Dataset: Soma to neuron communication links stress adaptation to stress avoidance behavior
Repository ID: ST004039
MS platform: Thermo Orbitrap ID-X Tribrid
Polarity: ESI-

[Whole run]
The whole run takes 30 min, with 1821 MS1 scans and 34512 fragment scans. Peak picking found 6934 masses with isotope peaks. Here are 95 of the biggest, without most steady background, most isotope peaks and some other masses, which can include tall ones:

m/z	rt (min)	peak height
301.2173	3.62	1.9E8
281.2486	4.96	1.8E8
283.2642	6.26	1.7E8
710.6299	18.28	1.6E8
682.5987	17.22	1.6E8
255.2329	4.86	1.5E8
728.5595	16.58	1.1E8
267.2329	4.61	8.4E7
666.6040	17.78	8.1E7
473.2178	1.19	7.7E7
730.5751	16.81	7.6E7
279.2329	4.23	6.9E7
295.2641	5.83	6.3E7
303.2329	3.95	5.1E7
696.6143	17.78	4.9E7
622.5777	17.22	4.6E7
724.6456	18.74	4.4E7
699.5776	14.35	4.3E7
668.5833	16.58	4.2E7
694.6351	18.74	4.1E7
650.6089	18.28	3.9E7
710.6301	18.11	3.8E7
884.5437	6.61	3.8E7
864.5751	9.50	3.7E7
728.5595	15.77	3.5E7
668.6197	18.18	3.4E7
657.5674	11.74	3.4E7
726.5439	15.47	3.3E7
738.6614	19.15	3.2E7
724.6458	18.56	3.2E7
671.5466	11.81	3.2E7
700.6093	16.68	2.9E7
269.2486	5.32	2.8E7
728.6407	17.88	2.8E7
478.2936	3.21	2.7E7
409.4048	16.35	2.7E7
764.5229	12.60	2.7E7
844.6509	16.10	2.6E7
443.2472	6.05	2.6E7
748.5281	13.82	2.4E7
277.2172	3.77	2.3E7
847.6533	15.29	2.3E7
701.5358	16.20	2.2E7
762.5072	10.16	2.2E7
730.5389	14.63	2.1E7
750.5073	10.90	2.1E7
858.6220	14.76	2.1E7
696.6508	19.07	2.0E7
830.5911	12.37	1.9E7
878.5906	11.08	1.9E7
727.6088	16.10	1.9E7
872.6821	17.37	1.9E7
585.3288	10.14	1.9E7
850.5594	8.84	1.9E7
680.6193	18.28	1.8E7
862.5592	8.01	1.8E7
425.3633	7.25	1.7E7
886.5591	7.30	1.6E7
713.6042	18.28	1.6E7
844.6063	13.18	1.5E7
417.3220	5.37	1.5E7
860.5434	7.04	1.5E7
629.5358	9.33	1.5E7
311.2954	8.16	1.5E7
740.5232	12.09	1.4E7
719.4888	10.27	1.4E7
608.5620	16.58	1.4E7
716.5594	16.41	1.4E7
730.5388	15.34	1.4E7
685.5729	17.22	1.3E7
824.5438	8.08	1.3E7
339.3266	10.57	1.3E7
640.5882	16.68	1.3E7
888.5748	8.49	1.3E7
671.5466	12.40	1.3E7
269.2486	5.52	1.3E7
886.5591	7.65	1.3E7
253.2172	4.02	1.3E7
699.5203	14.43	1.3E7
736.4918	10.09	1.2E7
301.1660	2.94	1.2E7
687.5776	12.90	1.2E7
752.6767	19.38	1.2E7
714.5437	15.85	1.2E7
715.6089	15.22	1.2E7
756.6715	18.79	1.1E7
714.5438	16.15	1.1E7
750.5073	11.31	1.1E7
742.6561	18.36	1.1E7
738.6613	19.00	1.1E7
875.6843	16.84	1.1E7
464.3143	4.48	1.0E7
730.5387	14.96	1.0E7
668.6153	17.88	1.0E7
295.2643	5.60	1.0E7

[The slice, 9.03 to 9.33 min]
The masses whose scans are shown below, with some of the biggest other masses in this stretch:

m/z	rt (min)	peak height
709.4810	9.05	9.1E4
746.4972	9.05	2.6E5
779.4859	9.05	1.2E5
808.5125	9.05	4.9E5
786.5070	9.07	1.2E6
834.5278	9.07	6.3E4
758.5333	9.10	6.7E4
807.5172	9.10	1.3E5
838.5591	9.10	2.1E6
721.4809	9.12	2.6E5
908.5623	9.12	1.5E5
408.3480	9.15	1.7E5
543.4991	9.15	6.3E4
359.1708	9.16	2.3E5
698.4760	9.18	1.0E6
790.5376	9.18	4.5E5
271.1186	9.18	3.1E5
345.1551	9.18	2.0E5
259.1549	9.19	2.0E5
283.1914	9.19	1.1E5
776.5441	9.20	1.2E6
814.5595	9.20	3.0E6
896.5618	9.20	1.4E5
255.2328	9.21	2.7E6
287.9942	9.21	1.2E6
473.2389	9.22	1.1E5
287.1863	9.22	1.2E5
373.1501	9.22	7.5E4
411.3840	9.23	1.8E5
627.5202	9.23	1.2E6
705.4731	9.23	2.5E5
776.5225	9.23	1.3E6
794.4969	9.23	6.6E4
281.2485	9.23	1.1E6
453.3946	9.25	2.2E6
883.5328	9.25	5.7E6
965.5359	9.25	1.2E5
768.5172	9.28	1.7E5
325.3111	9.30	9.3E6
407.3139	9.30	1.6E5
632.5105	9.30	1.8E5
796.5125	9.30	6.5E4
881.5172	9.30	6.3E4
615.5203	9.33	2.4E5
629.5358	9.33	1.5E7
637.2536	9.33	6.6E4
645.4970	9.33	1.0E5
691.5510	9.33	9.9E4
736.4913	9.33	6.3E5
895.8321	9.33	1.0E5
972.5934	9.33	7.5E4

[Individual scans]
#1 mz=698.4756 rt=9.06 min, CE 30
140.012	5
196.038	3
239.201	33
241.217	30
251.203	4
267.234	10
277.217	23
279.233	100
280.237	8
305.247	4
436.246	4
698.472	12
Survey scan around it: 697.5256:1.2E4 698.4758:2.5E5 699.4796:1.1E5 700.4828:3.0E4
Assigned product ions: 279.233 C18H31O2-, 277.217 C18H29O2-, 241.217 C15H29O2-, 239.201 C15H27O2-, 140.012 C2H7NO4P-. Level 3: PE 33:3 | C38H70NO8P | [M-H]-.

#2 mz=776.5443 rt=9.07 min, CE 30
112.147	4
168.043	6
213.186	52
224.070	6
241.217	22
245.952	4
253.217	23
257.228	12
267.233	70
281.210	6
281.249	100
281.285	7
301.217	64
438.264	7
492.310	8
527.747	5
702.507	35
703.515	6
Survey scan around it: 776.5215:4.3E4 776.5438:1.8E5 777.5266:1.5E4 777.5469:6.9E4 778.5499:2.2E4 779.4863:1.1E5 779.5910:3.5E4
Peaks explained: 301.217 C20H29O2-, 281.249 C18H33O2-, 267.233 C17H31O2-. Level 3: PC 31:1 | C39H76NO8P | [M+CH3COO]-.

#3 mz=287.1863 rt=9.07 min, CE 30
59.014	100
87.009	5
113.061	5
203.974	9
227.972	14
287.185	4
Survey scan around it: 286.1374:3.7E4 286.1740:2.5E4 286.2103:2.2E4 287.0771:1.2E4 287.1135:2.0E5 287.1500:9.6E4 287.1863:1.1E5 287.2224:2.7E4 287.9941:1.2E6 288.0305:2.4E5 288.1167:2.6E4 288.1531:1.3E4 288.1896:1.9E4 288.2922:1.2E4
Ion formula C15H27O5-; adduct and structure open. This ion alone may not settle the call. Confidence 0.92.

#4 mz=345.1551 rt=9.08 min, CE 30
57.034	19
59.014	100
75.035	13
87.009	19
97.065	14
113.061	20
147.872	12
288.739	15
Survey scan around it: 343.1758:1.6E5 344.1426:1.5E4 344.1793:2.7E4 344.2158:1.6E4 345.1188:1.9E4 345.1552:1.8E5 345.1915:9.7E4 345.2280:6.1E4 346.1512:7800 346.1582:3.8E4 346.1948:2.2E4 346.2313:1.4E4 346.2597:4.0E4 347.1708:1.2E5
Ion formula C16H25O8-; adduct and structure open. Confidence 0.97.

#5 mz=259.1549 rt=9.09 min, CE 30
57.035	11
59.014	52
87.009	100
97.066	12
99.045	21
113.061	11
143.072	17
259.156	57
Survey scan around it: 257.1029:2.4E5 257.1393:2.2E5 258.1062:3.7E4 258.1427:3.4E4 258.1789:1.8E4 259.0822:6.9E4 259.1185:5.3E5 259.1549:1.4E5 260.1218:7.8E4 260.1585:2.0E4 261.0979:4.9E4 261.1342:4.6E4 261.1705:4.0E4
Assigned ions: 143.072 C7H11O3-, 99.045 C5H7O2-, 87.009 C3H3O3-, 59.014 C2H3O2-. Ion formula C13H23O5-; adduct and structure open. Confidence 1.00.

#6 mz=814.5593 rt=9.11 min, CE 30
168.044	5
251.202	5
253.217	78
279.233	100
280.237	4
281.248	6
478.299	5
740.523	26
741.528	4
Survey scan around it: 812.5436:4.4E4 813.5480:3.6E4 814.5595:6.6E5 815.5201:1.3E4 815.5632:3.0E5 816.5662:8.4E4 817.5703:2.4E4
Peaks explained: 740.523 C41H75NO8P-, 281.248 C18H33O2-, 279.233 C18H31O2-, 253.217 C16H29O2-, 251.202 C16H27O2-, 168.044 C4H11NO4P-. phosphatidylcholine; PC 16:1_18:2; C42H78NO8P; [M+CH3COO]-.

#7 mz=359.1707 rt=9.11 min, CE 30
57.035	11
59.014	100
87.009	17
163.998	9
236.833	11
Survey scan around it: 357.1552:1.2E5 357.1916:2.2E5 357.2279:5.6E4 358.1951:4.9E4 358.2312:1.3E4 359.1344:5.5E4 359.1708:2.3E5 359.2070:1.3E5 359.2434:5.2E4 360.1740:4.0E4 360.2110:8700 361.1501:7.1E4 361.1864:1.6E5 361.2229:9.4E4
Assigned product ions: 87.009 C3H3O3-, 59.014 C2H3O2-, 57.035 C3H5O-. Ion formula probably C17H27O8-. Confidence 0.90. The spectrum may be mixed.

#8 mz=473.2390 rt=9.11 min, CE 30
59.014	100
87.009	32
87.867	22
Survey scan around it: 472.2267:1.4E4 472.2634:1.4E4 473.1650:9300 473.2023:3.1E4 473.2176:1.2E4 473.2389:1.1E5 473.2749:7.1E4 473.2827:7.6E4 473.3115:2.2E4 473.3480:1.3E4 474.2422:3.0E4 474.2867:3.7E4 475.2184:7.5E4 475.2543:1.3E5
Ion formula probably C23H37O10-. This scan alone may not settle the call. Confidence 0.71. The spectrum may be mixed.

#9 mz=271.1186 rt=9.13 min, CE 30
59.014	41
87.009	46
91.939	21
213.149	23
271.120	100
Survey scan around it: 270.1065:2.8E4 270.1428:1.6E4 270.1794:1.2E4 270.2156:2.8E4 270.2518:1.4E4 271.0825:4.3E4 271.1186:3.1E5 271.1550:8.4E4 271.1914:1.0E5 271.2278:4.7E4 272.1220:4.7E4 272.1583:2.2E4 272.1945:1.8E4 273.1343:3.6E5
Fragment formulas: 87.009 C3H3O3-, 59.014 C2H3O2-. Ion formula probably C13H19O6-. Confidence 0.68.

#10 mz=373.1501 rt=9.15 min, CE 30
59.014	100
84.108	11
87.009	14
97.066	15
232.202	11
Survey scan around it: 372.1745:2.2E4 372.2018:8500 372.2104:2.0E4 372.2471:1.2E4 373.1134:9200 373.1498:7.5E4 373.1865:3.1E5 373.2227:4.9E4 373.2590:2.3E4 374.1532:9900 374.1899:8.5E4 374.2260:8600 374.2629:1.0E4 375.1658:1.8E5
Assigned ions: 97.066 C6H9O-, 87.009 C3H3O3-, 59.014 C2H3O2-. Ion formula probably C17H25O9-. Confidence 0.64. The spectrum may be mixed.

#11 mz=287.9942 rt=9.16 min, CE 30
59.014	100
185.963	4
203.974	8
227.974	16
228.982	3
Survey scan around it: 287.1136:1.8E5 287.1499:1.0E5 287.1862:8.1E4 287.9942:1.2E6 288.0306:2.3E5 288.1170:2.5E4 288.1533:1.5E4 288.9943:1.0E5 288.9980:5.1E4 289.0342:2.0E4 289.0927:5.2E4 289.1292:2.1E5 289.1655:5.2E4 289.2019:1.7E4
Neutral losses: C2H4O2 to 227.974. Formula candidates: C6H11NO8PS- 0.23.

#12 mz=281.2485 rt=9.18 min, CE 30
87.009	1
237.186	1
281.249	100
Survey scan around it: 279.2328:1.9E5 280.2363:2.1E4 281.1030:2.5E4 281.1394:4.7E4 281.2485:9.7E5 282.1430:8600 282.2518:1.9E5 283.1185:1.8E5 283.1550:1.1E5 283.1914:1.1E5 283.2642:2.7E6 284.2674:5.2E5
Ion formula C18H33O2-; adduct and structure open. This ion alone may not settle the call. Confidence 0.94.

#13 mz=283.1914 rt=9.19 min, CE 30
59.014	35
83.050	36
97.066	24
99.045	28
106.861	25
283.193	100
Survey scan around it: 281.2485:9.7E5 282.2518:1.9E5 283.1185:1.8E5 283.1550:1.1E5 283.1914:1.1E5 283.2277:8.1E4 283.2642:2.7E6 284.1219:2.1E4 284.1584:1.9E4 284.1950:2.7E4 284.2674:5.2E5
Assigned product ions: 99.045 C5H7O2-, 97.066 C6H9O-, 83.050 C5H7O-, 59.014 C2H3O2-. Ion C16H27O4-, likely [M-H]- of C16H28O4; structure open. Confidence 0.73. The spectrum may be mixed.

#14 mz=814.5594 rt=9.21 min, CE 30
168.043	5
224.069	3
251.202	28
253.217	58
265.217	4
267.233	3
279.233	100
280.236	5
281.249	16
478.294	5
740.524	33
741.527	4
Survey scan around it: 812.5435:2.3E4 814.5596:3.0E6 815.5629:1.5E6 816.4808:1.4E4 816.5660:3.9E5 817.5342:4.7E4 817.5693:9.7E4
Peaks explained: 740.524 C41H75NO8P-, 478.294 C23H45NO7P-, 281.249 C18H33O2-, 279.233 C18H31O2-, 253.217 C16H29O2-, 251.202 C16H27O2-. [M+CH3COO]- of PC 16:1_18:2, C42H78NO8P (rule-based lipid annotation).

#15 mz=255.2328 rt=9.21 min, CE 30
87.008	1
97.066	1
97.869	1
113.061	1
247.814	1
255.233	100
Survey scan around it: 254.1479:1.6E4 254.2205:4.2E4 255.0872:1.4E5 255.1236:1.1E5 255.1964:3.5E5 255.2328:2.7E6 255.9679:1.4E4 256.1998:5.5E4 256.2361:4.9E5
Ion formula C16H31O2-; adduct and structure open. Possibly formed in the source.

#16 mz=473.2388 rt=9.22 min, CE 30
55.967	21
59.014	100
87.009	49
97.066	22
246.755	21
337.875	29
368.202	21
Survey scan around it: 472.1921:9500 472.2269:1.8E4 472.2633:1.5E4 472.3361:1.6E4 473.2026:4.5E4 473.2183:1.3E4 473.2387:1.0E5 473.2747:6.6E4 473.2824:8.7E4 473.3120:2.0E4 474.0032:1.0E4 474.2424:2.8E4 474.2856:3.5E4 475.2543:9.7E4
Ion formula probably C23H37O10-. This scan alone may not settle the call. Confidence 0.71. The spectrum may be mixed.

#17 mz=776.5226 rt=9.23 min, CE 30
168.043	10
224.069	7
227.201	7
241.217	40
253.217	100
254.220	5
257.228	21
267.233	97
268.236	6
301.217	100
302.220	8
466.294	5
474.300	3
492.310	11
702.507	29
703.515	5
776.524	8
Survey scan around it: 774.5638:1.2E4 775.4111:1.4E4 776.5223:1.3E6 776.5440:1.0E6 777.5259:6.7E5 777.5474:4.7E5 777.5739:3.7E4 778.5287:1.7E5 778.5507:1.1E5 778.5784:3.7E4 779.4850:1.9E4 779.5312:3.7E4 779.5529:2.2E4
Appears at about the same time as scan 6, and the two masses fit one molecule, C42H78NO8P, as [M+CH3COO]- there and [M+Na-2H]- here. Without that clue: Assigned ions: 301.217 C20H29O2-, 253.217 C16H29O2-. Ion C44H75NO8P-, likely [M-H]- of C44H76NO8P; structure open. Confidence 0.95.

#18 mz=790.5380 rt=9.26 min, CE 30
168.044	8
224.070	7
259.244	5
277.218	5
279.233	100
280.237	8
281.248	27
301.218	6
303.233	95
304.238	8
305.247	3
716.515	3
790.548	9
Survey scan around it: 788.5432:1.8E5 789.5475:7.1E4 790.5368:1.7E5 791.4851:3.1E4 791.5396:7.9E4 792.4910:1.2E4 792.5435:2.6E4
Assigned product ions: 303.233 C20H31O2-, 281.248 C18H33O2-, 279.233 C18H31O2-. Ion formula C45H77NO8P-; adduct and structure open. Confidence 0.98.

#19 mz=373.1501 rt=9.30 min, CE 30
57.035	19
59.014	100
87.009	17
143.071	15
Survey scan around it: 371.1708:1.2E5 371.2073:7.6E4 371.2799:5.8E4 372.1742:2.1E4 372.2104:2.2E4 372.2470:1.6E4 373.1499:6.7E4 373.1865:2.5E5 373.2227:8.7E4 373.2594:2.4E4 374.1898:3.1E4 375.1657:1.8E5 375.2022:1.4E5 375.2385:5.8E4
Fragments: 143.071 C7H11O3-, 87.009 C3H3O3-, 59.014 C2H3O2-, 57.035 C3H5O-. Ion formula C17H25O9-; adduct and structure open. Confidence 0.96.

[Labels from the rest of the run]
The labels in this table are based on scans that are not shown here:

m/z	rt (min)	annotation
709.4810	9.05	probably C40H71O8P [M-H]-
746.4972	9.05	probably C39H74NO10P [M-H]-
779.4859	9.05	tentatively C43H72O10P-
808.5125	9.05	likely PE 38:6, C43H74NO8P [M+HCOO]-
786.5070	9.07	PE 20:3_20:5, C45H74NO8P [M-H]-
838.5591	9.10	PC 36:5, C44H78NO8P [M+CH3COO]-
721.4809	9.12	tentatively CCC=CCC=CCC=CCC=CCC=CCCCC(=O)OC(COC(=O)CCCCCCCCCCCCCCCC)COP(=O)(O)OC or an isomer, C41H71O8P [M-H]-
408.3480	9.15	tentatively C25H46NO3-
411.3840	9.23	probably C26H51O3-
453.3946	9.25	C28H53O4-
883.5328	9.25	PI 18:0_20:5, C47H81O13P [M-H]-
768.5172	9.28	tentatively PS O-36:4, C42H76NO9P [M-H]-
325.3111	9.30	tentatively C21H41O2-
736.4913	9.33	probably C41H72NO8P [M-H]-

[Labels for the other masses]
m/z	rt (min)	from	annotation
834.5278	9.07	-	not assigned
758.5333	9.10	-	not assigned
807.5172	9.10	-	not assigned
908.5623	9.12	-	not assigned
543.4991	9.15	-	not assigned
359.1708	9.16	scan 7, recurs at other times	tentatively C17H27O8- (the spectrum may be mixed) (perhaps background, or a peak's tail)
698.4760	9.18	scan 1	PE 33:3, C38H70NO8P [M-H]-
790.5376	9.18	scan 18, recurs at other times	C45H77NO8P- (perhaps background, or a peak's tail)
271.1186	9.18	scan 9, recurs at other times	tentatively C13H19O6- (perhaps background, or a peak's tail)
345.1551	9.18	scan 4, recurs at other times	C16H25O8- (perhaps background, or a peak's tail)
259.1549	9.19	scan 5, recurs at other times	C13H23O5- (perhaps background, or a peak's tail)
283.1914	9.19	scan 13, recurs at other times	probably C16H28O4 [M-H]- (the spectrum may be mixed) (perhaps background, or a peak's tail)
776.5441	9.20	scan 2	PC 31:1, C39H76NO8P [M+CH3COO]-
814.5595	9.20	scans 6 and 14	PC 16:1_18:2, C42H78NO8P [M+CH3COO]-
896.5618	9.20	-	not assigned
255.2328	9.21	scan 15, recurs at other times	probably C16H31O2- (perhaps background, or a peak's tail)
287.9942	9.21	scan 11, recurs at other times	not assigned (perhaps background, or a peak's tail)
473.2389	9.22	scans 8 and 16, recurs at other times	tentatively C23H37O10- (the spectrum may be mixed) (perhaps background, or a peak's tail)
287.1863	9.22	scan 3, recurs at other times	probably C15H27O5- (perhaps background, or a peak's tail)
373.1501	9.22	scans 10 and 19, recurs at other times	tentatively C17H25O9- (the spectrum may be mixed) (perhaps background, or a peak's tail)
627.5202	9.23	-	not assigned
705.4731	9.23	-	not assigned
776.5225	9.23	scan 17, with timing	probably C44H76NO8P [M-H]-, though it may just be [M+Na-2H]- of the molecule that gives 814.5595 (PC 16:1_18:2)
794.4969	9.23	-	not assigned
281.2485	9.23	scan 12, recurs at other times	probably C18H33O2- (perhaps background, or a peak's tail)
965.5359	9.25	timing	probably [M-H+CH3COONa]- of the molecule that gives 883.5328 (PI 18:0_20:5)
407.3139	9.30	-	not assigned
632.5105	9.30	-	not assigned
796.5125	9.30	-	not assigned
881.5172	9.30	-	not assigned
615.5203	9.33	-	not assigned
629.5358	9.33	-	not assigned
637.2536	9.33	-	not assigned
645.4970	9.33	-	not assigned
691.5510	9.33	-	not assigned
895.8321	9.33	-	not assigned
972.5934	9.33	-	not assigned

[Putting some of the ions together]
- At 9.25 min, 2 masses probably come from one molecule, PI 18:0_20:5 (C47H81O13P): 883.5328 [M-H]- and 965.5359 [M-H+CH3COONa]-.